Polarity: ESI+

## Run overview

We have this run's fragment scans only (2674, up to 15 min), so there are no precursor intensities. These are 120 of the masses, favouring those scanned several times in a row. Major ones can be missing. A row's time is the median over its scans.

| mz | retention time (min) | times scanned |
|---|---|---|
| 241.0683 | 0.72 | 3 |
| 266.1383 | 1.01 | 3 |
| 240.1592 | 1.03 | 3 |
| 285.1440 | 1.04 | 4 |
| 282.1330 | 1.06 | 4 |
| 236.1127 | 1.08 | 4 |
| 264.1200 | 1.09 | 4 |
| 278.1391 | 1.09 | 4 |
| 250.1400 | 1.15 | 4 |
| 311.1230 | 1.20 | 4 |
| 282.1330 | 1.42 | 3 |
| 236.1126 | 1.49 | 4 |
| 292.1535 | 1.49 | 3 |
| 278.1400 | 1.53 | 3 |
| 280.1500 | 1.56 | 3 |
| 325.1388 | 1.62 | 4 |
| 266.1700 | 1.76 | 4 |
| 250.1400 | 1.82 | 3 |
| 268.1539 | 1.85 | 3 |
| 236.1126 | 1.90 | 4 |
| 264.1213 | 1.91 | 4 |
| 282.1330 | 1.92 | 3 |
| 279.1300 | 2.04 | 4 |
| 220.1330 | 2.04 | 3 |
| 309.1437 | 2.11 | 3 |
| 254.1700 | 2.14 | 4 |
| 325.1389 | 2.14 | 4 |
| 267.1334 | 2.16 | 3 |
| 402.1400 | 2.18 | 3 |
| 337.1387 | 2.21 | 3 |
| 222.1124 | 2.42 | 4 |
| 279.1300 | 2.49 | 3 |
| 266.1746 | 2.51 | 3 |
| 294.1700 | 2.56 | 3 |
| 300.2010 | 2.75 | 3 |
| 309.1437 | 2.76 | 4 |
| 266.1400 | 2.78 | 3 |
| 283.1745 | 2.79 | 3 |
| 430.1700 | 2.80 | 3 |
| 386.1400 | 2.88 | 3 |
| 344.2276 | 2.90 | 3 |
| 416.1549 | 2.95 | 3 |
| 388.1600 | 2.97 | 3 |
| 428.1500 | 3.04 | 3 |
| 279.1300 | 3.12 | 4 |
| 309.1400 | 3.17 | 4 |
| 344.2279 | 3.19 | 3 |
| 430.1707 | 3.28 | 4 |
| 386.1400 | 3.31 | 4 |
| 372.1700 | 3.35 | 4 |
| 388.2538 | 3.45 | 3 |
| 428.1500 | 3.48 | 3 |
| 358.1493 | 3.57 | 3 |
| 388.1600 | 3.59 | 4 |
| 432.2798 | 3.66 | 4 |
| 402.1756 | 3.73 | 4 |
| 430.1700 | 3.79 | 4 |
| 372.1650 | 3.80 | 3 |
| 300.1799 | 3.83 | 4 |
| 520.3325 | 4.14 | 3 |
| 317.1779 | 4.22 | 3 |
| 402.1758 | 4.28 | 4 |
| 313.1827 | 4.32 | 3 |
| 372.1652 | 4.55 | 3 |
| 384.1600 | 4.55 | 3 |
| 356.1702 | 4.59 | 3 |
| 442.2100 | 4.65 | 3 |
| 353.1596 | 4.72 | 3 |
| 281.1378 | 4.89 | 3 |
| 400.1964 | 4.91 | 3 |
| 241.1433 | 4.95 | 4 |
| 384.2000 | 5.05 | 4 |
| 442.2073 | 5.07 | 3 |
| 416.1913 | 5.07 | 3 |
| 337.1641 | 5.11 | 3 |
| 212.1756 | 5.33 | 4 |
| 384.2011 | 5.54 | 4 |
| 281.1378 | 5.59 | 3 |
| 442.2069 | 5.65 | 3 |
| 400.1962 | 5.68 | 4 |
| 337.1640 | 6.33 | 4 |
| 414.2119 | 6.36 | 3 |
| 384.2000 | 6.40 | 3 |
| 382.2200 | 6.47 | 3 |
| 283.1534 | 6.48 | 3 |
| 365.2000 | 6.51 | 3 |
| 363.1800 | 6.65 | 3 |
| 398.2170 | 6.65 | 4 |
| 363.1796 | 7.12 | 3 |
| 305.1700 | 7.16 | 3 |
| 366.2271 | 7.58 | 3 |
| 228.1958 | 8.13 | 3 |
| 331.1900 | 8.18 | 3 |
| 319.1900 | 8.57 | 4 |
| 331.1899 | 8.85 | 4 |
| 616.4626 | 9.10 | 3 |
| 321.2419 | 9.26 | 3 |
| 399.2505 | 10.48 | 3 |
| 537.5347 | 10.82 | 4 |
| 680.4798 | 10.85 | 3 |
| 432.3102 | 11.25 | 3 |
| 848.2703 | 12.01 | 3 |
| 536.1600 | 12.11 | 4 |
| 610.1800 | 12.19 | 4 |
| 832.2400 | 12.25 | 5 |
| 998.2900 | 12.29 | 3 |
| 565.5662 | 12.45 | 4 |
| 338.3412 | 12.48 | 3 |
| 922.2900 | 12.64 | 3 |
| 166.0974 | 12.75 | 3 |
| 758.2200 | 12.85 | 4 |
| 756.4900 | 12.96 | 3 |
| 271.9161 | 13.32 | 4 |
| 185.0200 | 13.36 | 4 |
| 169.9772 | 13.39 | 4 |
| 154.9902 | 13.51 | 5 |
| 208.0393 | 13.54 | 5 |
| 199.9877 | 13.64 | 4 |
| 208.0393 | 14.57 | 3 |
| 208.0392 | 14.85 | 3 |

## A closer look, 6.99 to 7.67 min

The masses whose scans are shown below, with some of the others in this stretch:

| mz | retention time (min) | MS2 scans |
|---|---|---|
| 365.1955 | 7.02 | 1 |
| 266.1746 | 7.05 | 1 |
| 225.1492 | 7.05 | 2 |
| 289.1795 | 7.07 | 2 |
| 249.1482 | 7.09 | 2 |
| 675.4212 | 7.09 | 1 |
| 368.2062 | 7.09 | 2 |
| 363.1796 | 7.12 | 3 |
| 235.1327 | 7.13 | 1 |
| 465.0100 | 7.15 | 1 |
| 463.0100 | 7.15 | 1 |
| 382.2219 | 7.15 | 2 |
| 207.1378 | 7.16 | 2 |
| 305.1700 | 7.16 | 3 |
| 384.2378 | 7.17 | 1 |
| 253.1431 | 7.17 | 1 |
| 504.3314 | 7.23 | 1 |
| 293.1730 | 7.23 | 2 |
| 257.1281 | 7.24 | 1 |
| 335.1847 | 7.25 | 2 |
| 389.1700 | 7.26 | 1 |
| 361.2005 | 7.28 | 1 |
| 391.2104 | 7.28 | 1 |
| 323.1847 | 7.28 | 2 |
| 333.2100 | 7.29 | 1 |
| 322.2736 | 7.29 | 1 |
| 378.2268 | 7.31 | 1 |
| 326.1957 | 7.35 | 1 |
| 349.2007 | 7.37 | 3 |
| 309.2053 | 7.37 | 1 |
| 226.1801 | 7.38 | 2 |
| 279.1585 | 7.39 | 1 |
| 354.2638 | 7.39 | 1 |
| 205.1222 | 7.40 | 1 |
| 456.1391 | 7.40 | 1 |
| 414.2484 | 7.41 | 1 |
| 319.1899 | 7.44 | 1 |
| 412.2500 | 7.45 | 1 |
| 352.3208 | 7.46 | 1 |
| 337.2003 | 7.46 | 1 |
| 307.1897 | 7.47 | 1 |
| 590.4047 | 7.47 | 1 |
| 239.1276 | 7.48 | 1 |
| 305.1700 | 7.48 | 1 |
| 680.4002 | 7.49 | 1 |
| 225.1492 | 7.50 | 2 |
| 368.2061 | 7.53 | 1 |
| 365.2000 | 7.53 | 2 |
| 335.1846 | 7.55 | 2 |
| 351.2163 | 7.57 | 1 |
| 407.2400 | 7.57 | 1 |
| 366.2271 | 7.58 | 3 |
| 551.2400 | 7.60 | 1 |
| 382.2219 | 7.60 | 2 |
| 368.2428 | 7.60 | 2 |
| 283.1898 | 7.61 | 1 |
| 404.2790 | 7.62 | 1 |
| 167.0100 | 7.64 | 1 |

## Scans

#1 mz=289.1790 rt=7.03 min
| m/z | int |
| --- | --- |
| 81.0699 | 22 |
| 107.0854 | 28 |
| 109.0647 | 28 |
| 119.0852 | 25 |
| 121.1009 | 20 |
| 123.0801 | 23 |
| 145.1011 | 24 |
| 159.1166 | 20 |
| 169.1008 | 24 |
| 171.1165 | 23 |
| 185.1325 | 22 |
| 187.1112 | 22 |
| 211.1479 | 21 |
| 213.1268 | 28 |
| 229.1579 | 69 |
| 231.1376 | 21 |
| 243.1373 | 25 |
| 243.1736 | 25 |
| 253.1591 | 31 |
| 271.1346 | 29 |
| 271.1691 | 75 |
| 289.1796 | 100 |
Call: Composition C18H25O3+; not identified further. Confidence 1.00.
Peak formulas, by exact mass:
- 81.0699: C6H9+
- 107.0854: C8H11+
- 109.0647: C7H9O+
- 119.0852: C9H11+
- 123.0801: C8H11O+
- 159.1166: C12H15+
- 169.1008: C13H13+
- 171.1165: C13H15+
- 185.1325: C14H17+
- 187.1112: C13H15O+
- 211.1479: C16H19+ (C2H6O3 lost)
- 213.1268: C15H17O+ (C3H8O2 lost)
- 229.1579: C16H21O+ (C2H4O2 lost)
- 231.1376: C15H19O2+ (C3H6O lost)
- 243.1373: C16H19O2+ (C2H6O lost)
- 243.1736: C17H23O+ (CH2O2 lost)
- 253.1591: C18H21O+ (2 H2O lost)
- 271.1691: C18H23O2+ (H2O lost)
- 289.1796: C18H25O3+ (precursor)

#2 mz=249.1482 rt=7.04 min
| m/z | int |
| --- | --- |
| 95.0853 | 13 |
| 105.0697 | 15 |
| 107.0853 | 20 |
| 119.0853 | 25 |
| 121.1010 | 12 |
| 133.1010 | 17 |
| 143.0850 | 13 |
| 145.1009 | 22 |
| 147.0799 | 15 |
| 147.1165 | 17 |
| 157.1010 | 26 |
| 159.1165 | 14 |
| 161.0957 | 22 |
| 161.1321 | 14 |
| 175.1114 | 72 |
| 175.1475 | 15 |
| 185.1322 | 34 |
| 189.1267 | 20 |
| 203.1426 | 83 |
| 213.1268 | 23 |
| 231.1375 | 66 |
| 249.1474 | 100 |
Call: Composition C15H21O3+; not identified further. Confidence 1.00. Likely class: Prenol lipids.
Peak formulas, by exact mass:
- 95.0853: C7H11+
- 105.0697: C8H9+
- 107.0853: C8H11+
- 119.0853: C9H11+
- 143.0850: C11H11+
- 147.0799: C10H11O+
- 147.1165: C11H15+
- 157.1010: C12H13+ (C3H8O3 lost)
- 159.1165: C12H15+ (C3H6O3 lost)
- 161.0957: C11H13O+ (C4H8O2 lost)
- 161.1321: C12H17+ (C3H4O3 lost)
- 175.1114: C12H15O+ (C3H6O2 lost)
- 175.1475: C13H19+ (C2H2O3 lost)
- 185.1322: C14H17+ (CH2O2 + H2O lost)
- 189.1267: C13H17O+ (C2H4O2 lost)
- 203.1426: C14H19O+ (CH2O2 lost)
- 213.1268: C15H17O+ (2 H2O lost)
- 231.1375: C15H19O2+ (H2O lost)
- 249.1474: C15H21O3+ (precursor)

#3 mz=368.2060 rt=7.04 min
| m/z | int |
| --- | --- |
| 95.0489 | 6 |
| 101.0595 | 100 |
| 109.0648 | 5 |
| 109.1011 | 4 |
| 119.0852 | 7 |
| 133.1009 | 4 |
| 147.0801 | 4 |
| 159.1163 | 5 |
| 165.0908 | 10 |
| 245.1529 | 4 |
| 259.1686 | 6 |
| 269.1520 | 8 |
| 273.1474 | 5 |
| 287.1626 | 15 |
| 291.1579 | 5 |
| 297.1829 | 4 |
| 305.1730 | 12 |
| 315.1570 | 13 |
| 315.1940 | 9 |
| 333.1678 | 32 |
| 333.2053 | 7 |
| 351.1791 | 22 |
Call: Ion C19H30NO6+, likely [M+NH4]+ of C19H26O6; structure open. Confidence 0.95.
Peak formulas, by exact mass:
- 95.0489: C6H7O+
- 101.0595: C5H9O2+
- 109.0648: C7H9O+
- 109.1011: C8H13+
- 119.0852: C9H11+
- 147.0801: C10H11O+
- 159.1163: C12H15+
- 165.0908: C10H13O2+
- 245.1529: C16H21O2+
- 259.1686: C17H23O2+
- 269.1520: C18H21O2+
- 273.1474: C17H21O3+
- 287.1626: C18H23O3+
- 291.1579: C17H23O4+ (C2H7NO2 lost)
- 305.1730: C18H25O4+ (CH5NO2 lost)
- 333.1678: C19H25O5+ (H2O + NH3 lost)
- 351.1791: C19H27O6+ (NH3 lost)

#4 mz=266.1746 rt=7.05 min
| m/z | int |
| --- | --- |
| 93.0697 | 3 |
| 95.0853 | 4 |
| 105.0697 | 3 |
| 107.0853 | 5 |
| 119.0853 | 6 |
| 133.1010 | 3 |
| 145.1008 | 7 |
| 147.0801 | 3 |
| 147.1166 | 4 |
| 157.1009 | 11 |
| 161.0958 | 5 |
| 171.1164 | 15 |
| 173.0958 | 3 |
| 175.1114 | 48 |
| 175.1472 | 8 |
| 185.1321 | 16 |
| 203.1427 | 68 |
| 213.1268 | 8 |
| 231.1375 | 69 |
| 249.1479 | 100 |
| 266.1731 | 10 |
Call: Ion C15H24NO3+, likely [M+NH4]+ of C15H20O3; structure open. Confidence 0.98.
Peak formulas, by exact mass:
- 95.0853: C7H11+
- 107.0853: C8H11+
- 119.0853: C9H11+
- 157.1009: C12H13+
- 161.0958: C11H13O+
- 171.1164: C13H15+
- 175.1114: C12H15O+ (C3H9NO2 lost)
- 175.1472: C13H19+ (C2H5NO3 lost)
- 185.1321: C14H17+
- 203.1427: C14H19O+ (CH5NO2 lost)
- 213.1268: C15H17O+ (2 H2O + NH3 lost)
- 231.1375: C15H19O2+ (H2O + NH3 lost)
- 249.1479: C15H21O3+ (NH3 lost)
- 266.1731: C15H24NO3+ (precursor)

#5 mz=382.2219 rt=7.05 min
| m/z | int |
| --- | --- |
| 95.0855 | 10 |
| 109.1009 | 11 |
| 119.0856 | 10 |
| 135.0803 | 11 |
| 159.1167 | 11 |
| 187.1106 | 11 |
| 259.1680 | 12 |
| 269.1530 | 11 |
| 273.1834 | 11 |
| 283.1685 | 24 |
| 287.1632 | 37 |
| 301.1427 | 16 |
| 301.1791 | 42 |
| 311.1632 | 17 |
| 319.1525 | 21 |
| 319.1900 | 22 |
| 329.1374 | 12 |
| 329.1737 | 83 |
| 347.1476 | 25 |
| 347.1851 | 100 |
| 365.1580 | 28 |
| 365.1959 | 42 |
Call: Ion C20H32NO6+, likely [M+NH4]+ of C20H28O6; structure open. Confidence 0.98.
Peak formulas, by exact mass:
- 95.0855: C7H11+
- 109.1009: C8H13+
- 119.0856: C9H11+
- 135.0803: C9H11O+
- 159.1167: C12H15+
- 187.1106: C13H15O+
- 259.1680: C17H23O2+
- 269.1530: C18H21O2+
- 273.1834: C18H25O2+
- 283.1685: C19H23O2+
- 287.1632: C18H23O3+
- 301.1427: C18H21O4+
- 301.1791: C19H25O3+
- 311.1632: C20H23O3+
- 319.1525: C18H23O5+
- 319.1900: C19H27O4+ (CH5NO2 lost)
- 329.1737: C20H25O4+ (2 H2O + NH3 lost)
- 347.1851: C20H27O5+ (H2O + NH3 lost)
- 365.1959: C20H29O6+ (NH3 lost)

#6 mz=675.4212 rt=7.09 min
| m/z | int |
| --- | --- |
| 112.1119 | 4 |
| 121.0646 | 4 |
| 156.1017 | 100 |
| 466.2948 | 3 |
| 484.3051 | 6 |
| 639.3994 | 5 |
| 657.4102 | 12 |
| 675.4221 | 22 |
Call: Losses from the precursor: H2O to 657.4102. Tentative formulas, best first: C37H59N2O9+, score 0.61. The first would be C37H58N2O9 as [M+H]+. If C37H59N2O9+: assigned product ions: 657.4102 C37H57N2O8+, 639.3994 C37H55N2O7+, 484.3051 C29H42NO5+, 156.1017 C8H14NO2+, 112.1119 C7H14N+. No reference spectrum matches.

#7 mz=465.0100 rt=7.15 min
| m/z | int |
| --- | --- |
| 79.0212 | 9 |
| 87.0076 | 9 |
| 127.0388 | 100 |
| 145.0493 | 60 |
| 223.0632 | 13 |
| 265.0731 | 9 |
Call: By mass alone: 145.0493 C6H9O4+, 127.0388 C6H7O3+, 87.0076 C3H3O3+. No formula scored well. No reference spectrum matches.

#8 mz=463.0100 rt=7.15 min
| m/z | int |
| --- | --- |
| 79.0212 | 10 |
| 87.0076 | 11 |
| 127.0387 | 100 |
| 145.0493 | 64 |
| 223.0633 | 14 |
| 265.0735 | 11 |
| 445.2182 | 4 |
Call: By mass alone: 145.0493 C6H9O4+, 127.0387 C6H7O3+, 87.0076 C3H3O3+. No formula scored well. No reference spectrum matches.

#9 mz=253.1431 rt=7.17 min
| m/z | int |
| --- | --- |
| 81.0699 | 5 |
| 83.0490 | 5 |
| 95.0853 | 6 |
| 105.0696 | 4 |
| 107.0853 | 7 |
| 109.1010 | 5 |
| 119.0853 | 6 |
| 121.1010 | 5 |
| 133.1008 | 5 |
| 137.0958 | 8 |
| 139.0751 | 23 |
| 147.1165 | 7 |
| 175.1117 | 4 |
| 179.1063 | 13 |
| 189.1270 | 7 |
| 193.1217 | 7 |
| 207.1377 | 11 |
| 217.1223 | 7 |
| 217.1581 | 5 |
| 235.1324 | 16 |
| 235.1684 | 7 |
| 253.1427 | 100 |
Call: Ion C14H21O4+, likely [M+H]+ of C14H20O4; structure open. Confidence 0.86.
Peak formulas, by exact mass:
- 81.0699: C6H9+
- 83.0490: C5H7O+
- 95.0853: C7H11+
- 105.0696: C8H9+
- 107.0853: C8H11+
- 109.1010: C8H13+
- 119.0853: C9H11+
- 137.0958: C9H13O+
- 139.0751: C8H11O2+
- 147.1165: C11H15+
- 175.1117: C12H15O+ (C2H6O3 lost)
- 179.1063: C11H15O2+ (C3H6O2 lost)
- 189.1270: C13H17O+ (CH2O2 + H2O lost)
- 193.1217: C12H17O2+ (C2H4O2 lost)
- 207.1377: C13H19O2+ (CH2O2 lost)
- 217.1223: C14H17O2+ (2 H2O lost)
- 235.1324: C14H19O3+ (H2O lost)
- 253.1427: C14H21O4+ (precursor)

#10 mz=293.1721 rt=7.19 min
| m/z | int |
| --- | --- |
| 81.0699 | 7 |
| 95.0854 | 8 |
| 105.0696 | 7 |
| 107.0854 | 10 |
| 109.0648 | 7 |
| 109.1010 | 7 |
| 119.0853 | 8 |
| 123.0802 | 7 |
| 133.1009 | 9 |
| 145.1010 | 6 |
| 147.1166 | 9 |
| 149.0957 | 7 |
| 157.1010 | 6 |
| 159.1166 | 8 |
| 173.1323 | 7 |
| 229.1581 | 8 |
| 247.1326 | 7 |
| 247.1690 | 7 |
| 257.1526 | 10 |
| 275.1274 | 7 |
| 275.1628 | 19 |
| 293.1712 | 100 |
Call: Ion C15H26NaO4+, likely [M+Na]+ of C15H26O4; structure open. This ion alone may not settle the call. Confidence 0.77.
Peak formulas, by exact mass:
- 81.0699: C6H9+
- 95.0854: C7H11+
- 105.0696: C8H9+
- 107.0854: C8H11+
- 109.0648: C7H9O+
- 109.1010: C8H13+
- 119.0853: C9H11+
- 123.0802: C8H11O+
- 147.1166: C11H15+
- 149.0957: C10H13O+
- 157.1010: C12H13+
- 159.1166: C12H15+
- 173.1323: C13H17+
- 293.1712: C15H26NaO4+ (precursor)

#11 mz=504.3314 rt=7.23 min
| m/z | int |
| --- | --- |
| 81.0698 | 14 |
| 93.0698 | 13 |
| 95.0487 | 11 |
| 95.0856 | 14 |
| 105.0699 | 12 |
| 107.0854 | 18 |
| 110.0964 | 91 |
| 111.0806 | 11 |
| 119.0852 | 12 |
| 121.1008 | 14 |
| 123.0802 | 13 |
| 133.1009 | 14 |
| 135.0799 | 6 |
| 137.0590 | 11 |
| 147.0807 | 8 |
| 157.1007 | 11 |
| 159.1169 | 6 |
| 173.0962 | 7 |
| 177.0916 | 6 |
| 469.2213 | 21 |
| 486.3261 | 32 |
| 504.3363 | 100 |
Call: By mass alone: 159.1169 C12H15+, 157.1007 C12H13+, 135.0799 C9H11O+, 123.0802 C8H11O+, 119.0852 C9H11+, 111.0806 C7H11O+, 110.0964 C7H12N+, 107.0854 C8H11+, 105.0699 C8H9+, 95.0856 C7H11+, 95.0487 C6H7O+, 93.0698 C7H9+, 81.0698 C6H9+. No formula scored well. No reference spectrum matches.

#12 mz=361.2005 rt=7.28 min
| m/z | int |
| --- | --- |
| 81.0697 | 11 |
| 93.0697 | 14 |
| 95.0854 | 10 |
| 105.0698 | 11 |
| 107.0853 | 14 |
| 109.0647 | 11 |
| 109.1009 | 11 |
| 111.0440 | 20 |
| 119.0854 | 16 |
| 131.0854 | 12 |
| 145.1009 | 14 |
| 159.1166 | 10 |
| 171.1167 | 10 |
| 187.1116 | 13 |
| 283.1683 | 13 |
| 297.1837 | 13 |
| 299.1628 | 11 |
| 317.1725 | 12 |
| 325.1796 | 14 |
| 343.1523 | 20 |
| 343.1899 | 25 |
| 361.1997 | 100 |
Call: Composition C21H29O5+; not identified further. Confidence 1.00.
Peak formulas, by exact mass:
- 81.0697: C6H9+
- 93.0697: C7H9+
- 95.0854: C7H11+
- 105.0698: C8H9+
- 107.0853: C8H11+
- 109.0647: C7H9O+
- 109.1009: C8H13+
- 111.0440: C6H7O2+
- 119.0854: C9H11+
- 131.0854: C10H11+
- 159.1166: C12H15+
- 171.1167: C13H15+
- 187.1116: C13H15O+
- 283.1683: C19H23O2+ (C2H6O3 lost)
- 297.1837: C20H25O2+ (CH2O2 + H2O lost)
- 299.1628: C19H23O3+ (C2H6O2 lost)
- 325.1796: C21H25O3+ (2 H2O lost)
- 343.1899: C21H27O4+ (H2O lost)
- 361.1997: C21H29O5+ (precursor)

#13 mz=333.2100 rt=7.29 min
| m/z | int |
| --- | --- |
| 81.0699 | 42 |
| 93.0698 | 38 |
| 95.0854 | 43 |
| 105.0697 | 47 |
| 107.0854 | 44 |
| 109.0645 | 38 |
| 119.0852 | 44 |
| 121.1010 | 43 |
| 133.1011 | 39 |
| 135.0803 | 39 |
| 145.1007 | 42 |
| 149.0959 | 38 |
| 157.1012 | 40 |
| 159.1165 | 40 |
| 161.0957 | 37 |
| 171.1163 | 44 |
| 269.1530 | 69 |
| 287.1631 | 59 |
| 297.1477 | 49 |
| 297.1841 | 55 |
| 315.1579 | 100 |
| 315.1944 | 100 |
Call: By mass alone: 171.1163 C13H15+, 159.1165 C12H15+, 157.1012 C12H13+, 119.0852 C9H11+, 109.0645 C7H9O+, 107.0854 C8H11+, 105.0697 C8H9+, 95.0854 C7H11+, 93.0698 C7H9+, 81.0699 C6H9+. No formula scored well. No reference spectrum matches.

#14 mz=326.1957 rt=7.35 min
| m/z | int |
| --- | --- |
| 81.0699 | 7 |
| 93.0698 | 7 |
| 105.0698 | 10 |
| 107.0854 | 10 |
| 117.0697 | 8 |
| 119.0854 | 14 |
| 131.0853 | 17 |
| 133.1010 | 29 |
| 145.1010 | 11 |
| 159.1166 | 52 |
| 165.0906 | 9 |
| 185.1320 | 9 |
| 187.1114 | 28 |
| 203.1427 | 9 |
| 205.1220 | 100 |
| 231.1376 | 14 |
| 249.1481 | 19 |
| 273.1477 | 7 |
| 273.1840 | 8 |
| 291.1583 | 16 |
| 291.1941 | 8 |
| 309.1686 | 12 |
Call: Ion C17H28NO5+, likely [M+NH4]+ of C17H24O5; structure open. Confidence 0.99.
Peak formulas, by exact mass:
- 81.0699: C6H9+
- 93.0698: C7H9+
- 105.0698: C8H9+
- 107.0854: C8H11+
- 117.0697: C9H9+
- 119.0854: C9H11+
- 131.0853: C10H11+
- 159.1166: C12H15+
- 165.0906: C10H13O2+
- 185.1320: C14H17+
- 203.1427: C14H19O+
- 205.1220: C13H17O2+
- 231.1376: C15H19O2+
- 249.1481: C15H21O3+ (C2H7NO2 lost)
- 273.1477: C17H21O3+ (2 H2O + NH3 lost)
- 291.1583: C17H23O4+ (H2O + NH3 lost)
- 309.1686: C17H25O5+ (NH3 lost)

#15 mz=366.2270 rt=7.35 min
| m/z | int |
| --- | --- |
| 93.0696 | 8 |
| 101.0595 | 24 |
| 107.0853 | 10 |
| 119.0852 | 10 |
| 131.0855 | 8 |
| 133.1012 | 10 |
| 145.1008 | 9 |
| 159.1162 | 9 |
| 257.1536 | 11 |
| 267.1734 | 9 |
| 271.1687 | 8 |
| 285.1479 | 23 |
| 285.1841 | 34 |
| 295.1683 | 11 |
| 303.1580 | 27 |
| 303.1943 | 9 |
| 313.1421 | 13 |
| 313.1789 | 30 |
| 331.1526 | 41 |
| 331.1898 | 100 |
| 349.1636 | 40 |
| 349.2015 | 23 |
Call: Ion C20H32NO5+, likely [M+NH4]+ of C20H28O5; structure open. Confidence 0.97.
Peak formulas, by exact mass:
- 93.0696: C7H9+
- 101.0595: C5H9O2+
- 107.0853: C8H11+
- 119.0852: C9H11+
- 131.0855: C10H11+
- 159.1162: C12H15+
- 257.1536: C17H21O2+
- 267.1734: C19H23O+
- 271.1687: C18H23O2+
- 285.1479: C18H21O3+
- 285.1841: C19H25O2+
- 295.1683: C20H23O2+
- 303.1580: C18H23O4+
- 303.1943: C19H27O3+ (CH5NO2 lost)
- 313.1789: C20H25O3+ (2 H2O + NH3 lost)
- 331.1898: C20H27O4+ (H2O + NH3 lost)
- 349.2015: C20H29O5+ (NH3 lost)

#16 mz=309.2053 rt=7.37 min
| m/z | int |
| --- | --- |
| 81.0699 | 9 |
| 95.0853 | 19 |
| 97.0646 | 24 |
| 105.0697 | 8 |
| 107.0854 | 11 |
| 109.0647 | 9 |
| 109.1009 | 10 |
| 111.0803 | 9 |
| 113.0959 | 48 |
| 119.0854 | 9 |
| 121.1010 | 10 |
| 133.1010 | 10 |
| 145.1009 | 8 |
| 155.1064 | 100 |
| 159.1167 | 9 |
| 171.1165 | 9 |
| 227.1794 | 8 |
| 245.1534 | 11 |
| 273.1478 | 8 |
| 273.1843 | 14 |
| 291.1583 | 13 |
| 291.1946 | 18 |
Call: Composition C18H29O4+; not identified further. Confidence 1.00.
Peak formulas, by exact mass:
- 81.0699: C6H9+
- 95.0853: C7H11+
- 97.0646: C6H9O+
- 105.0697: C8H9+
- 107.0854: C8H11+
- 109.0647: C7H9O+
- 109.1009: C8H13+
- 111.0803: C7H11O+
- 113.0959: C7H13O+
- 119.0854: C9H11+
- 155.1064: C9H15O2+
- 159.1167: C12H15+
- 227.1794: C17H23+
- 245.1534: C16H21O2+
- 273.1843: C18H25O2+ (2 H2O lost)
- 291.1946: C18H27O3+ (H2O lost)

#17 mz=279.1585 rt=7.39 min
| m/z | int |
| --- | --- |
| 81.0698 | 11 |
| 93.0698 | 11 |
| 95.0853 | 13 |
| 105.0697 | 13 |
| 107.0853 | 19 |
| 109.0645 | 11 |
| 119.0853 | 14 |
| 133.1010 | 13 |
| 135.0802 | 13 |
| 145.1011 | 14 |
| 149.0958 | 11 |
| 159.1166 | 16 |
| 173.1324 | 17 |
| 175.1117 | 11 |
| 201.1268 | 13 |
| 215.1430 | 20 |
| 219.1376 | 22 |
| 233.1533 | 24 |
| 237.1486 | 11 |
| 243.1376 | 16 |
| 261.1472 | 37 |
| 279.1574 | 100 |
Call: Ion C16H23O4+, likely [M+H]+ of C16H22O4; structure open. Confidence 0.89.
Peak formulas, by exact mass:
- 81.0698: C6H9+
- 93.0698: C7H9+
- 95.0853: C7H11+
- 105.0697: C8H9+
- 107.0853: C8H11+
- 109.0645: C7H9O+
- 119.0853: C9H11+
- 135.0802: C9H11O+
- 149.0958: C10H13O+
- 159.1166: C12H15+
- 173.1324: C13H17+
- 175.1117: C12H15O+
- 201.1268: C14H17O+ (C2H6O3 lost)
- 215.1430: C15H19O+ (CH2O2 + H2O lost)
- 219.1376: C14H19O2+ (C2H4O2 lost)
- 233.1533: C15H21O2+ (CH2O2 lost)
- 237.1486: C14H21O3+ (C2H2O lost)
- 243.1376: C16H19O2+ (2 H2O lost)
- 261.1472: C16H21O3+ (H2O lost)
- 279.1574: C16H23O4+ (precursor)

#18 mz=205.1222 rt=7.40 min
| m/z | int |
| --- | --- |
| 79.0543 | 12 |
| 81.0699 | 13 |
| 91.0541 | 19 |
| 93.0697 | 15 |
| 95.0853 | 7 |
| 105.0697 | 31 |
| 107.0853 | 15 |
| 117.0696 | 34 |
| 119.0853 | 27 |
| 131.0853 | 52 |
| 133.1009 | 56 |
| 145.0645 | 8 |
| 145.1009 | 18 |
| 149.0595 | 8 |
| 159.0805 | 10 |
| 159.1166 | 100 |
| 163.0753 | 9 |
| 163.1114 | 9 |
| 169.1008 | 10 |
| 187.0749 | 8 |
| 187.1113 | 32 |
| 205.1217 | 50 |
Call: Composition C13H17O2+; not identified further. Confidence 1.00.
Peak formulas, by exact mass:
- 79.0543: C6H7+
- 81.0699: C6H9+
- 91.0541: C7H7+
- 93.0697: C7H9+
- 95.0853: C7H11+
- 105.0697: C8H9+
- 107.0853: C8H11+ (C5H6O2 lost)
- 117.0696: C9H9+ (C4H8O2 lost)
- 119.0853: C9H11+ (C4H6O2 lost)
- 131.0853: C10H11+ (C3H6O2 lost)
- 145.0645: C10H9O+ (C3H8O lost)
- 149.0595: C9H9O2+ (C4H8 lost)
- 159.0805: C11H11O+ (C2H6O lost)
- 159.1166: C12H15+ (CH2O2 lost)
- 163.0753: C10H11O2+ (C3H6 lost)
- 163.1114: C11H15O+ (C2H2O lost)
- 169.1008: C13H13+ (2 H2O lost)
- 187.1113: C13H15O+ (H2O lost)
- 205.1217: C13H17O2+ (precursor)

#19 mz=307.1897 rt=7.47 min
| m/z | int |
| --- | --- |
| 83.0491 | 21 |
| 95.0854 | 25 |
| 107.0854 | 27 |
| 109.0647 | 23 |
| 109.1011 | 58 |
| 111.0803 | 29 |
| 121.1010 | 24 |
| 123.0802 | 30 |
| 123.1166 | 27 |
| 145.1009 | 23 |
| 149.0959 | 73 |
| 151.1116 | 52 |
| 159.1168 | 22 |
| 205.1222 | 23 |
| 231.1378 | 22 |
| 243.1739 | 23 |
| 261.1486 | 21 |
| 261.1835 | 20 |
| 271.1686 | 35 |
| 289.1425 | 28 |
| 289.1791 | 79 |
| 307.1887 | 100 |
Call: Composition C18H27O4+; not identified further. Confidence 1.00.
Peak formulas, by exact mass:
- 83.0491: C5H7O+
- 95.0854: C7H11+
- 107.0854: C8H11+
- 109.0647: C7H9O+
- 109.1011: C8H13+
- 111.0803: C7H11O+
- 123.0802: C8H11O+
- 123.1166: C9H15+
- 149.0959: C10H13O+
- 151.1116: C10H15O+
- 159.1168: C12H15+
- 205.1222: C13H17O2+
- 231.1378: C15H19O2+ (C3H8O2 lost)
- 243.1739: C17H23O+ (CH2O2 + H2O lost)
- 261.1486: C16H21O3+ (C2H6O lost)
- 261.1835: C17H25O2+ (CH2O2 lost)
- 271.1686: C18H23O2+ (2 H2O lost)
- 289.1791: C18H25O3+ (H2O lost)
- 307.1887: C18H27O4+ (precursor)

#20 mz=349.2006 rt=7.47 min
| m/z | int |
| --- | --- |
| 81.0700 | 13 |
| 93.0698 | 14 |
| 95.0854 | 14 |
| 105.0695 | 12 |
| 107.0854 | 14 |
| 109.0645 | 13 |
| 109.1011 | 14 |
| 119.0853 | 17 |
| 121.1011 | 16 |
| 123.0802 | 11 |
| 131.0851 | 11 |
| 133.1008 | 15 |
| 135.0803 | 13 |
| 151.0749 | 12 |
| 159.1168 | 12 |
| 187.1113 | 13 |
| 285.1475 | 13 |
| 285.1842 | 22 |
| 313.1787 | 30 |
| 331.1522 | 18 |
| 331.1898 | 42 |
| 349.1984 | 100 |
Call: Composition C20H29O5+; not identified further. Confidence 1.00.
Peak formulas, by exact mass:
- 81.0700: C6H9+
- 93.0698: C7H9+
- 95.0854: C7H11+
- 105.0695: C8H9+
- 107.0854: C8H11+
- 109.0645: C7H9O+
- 109.1011: C8H13+
- 119.0853: C9H11+
- 123.0802: C8H11O+
- 131.0851: C10H11+
- 135.0803: C9H11O+
- 151.0749: C9H11O2+
- 159.1168: C12H15+
- 187.1113: C13H15O+
- 285.1475: C18H21O3+
- 285.1842: C19H25O2+ (CH2O2 + H2O lost)
- 313.1787: C20H25O3+ (2 H2O lost)
- 331.1898: C20H27O4+ (H2O lost)
- 349.1984: C20H29O5+ (precursor)

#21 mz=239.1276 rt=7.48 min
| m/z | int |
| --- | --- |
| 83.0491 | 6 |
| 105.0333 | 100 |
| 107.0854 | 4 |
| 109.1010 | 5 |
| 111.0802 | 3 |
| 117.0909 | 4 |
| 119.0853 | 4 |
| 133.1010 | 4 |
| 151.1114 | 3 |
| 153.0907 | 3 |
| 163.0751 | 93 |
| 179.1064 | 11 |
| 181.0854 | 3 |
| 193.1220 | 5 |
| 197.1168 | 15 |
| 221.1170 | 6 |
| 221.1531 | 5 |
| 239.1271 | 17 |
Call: Ion C13H19O4+, likely [M+H]+ of C13H18O4; structure open. Confidence 0.97. Likely class: Benzene and substituted derivatives.
Peak formulas, by exact mass:
- 83.0491: C5H7O+
- 105.0333: C7H5O+
- 107.0854: C8H11+
- 109.1010: C8H13+
- 163.0751: C10H11O2+ (C3H8O2 lost)
- 179.1064: C11H15O2+ (C2H4O2 lost)
- 193.1220: C12H17O2+ (CH2O2 lost)
- 197.1168: C11H17O3+ (C2H2O lost)
- 221.1170: C13H17O3+ (H2O lost)
- 239.1271: C13H19O4+ (precursor)

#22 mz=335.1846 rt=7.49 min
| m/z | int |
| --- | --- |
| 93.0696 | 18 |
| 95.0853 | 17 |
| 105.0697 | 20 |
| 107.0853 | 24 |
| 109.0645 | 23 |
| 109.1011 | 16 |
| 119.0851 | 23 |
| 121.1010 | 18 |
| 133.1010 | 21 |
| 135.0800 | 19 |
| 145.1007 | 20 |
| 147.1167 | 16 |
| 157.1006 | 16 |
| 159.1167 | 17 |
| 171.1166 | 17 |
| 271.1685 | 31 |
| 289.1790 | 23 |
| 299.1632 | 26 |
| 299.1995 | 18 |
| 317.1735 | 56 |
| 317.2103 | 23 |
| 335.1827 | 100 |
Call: Composition C19H27O5+; not identified further. Confidence 1.00.
Peak formulas, by exact mass:
- 93.0696: C7H9+
- 95.0853: C7H11+
- 105.0697: C8H9+
- 107.0853: C8H11+
- 109.0645: C7H9O+
- 109.1011: C8H13+
- 119.0851: C9H11+
- 135.0800: C9H11O+
- 147.1167: C11H15+
- 157.1006: C12H13+
- 159.1167: C12H15+
- 171.1166: C13H15+
- 271.1685: C18H23O2+ (CH2O2 + H2O lost)
- 289.1790: C18H25O3+ (CH2O2 lost)
- 299.1632: C19H23O3+ (2 H2O lost)
- 317.1735: C19H25O4+ (H2O lost)
- 335.1827: C19H27O5+ (precursor)

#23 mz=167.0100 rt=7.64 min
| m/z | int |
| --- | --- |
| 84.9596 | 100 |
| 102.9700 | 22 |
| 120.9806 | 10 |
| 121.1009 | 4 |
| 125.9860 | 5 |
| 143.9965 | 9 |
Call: Reads as calcium adduct ion (CaC3H8N2O2Na+). Confidence 0.86.

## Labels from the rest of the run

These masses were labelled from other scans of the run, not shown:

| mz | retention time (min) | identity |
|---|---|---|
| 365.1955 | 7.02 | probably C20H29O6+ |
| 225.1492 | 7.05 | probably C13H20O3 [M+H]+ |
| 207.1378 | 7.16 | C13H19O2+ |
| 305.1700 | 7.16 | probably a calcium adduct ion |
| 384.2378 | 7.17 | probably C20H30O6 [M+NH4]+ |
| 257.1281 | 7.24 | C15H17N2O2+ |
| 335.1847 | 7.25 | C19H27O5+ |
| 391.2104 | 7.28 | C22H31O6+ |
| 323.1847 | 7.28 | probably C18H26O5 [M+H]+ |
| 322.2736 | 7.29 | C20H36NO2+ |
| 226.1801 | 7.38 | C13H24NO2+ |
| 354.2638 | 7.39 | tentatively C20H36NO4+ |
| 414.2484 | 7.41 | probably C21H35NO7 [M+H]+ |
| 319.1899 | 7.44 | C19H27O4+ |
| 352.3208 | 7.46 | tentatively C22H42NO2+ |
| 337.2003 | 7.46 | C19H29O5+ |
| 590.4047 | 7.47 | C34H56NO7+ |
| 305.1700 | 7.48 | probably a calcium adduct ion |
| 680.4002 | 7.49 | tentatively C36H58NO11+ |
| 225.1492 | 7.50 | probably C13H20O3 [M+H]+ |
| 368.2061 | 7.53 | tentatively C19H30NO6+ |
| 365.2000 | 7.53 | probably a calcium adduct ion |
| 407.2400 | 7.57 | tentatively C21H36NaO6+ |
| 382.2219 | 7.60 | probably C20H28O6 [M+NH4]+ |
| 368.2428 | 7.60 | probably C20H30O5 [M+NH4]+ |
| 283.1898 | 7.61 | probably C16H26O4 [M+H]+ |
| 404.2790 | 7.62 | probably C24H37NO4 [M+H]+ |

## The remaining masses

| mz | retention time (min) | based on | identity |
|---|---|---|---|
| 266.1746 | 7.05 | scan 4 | probably C15H20O3 [M+NH4]+ |
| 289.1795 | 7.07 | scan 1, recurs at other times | C18H25O3+ (perhaps background, or a peak's tail) |
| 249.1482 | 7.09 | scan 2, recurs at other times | C15H21O3+ (perhaps background, or a peak's tail) |
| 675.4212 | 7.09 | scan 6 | unknown |
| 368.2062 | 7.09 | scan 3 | probably C19H26O6 [M+NH4]+ |
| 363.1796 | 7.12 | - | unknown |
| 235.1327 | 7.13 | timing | probably [M+H-H2O]+ of the molecule that gives 253.1431 (C14H20O4) |
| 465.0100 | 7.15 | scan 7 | unknown |
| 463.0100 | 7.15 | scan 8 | unknown |
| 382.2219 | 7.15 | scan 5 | probably C20H28O6 [M+NH4]+ |
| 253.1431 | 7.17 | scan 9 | probably C14H20O4 [M+H]+ |
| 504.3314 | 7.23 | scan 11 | unknown |
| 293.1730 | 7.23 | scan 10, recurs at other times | probably C15H26O4 [M+Na]+ (perhaps background, or a peak's tail) |
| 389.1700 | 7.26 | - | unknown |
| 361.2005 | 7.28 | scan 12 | C21H29O5+ |
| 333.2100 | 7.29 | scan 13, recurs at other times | unknown (perhaps background, or a peak's tail) |
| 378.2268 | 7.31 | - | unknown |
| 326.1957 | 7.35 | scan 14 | probably C17H24O5 [M+NH4]+ |
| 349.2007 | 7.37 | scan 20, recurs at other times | C20H29O5+ (perhaps background, or a peak's tail) |
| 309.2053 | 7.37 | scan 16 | C18H29O4+ |
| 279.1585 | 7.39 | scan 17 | probably C16H22O4 [M+H]+ |
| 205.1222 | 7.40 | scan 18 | C13H17O2+ |
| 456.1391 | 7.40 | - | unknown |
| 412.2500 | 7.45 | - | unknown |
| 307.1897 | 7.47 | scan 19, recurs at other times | C18H27O4+ (perhaps background, or a peak's tail) |
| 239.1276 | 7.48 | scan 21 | probably C13H18O4 [M+H]+ |
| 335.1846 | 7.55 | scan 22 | C19H27O5+ |
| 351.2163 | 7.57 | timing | probably [M+H]+ of the molecule that gives 368.2428 (C20H30O5) |
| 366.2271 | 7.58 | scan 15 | probably C20H28O5 [M+NH4]+ |
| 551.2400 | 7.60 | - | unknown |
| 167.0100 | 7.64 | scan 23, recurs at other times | probably a calcium adduct ion (perhaps background, or a peak's tail) |

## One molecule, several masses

- At 7.17 min, 2 masses probably come from one molecule, C14H20O4: 253.1431 [M+H]+ and 235.1327 [M+H-H2O]+.
- At 7.60 min, 2 masses probably come from one molecule, C20H30O5: 368.2428 [M+NH4]+ and 351.2163 [M+H]+.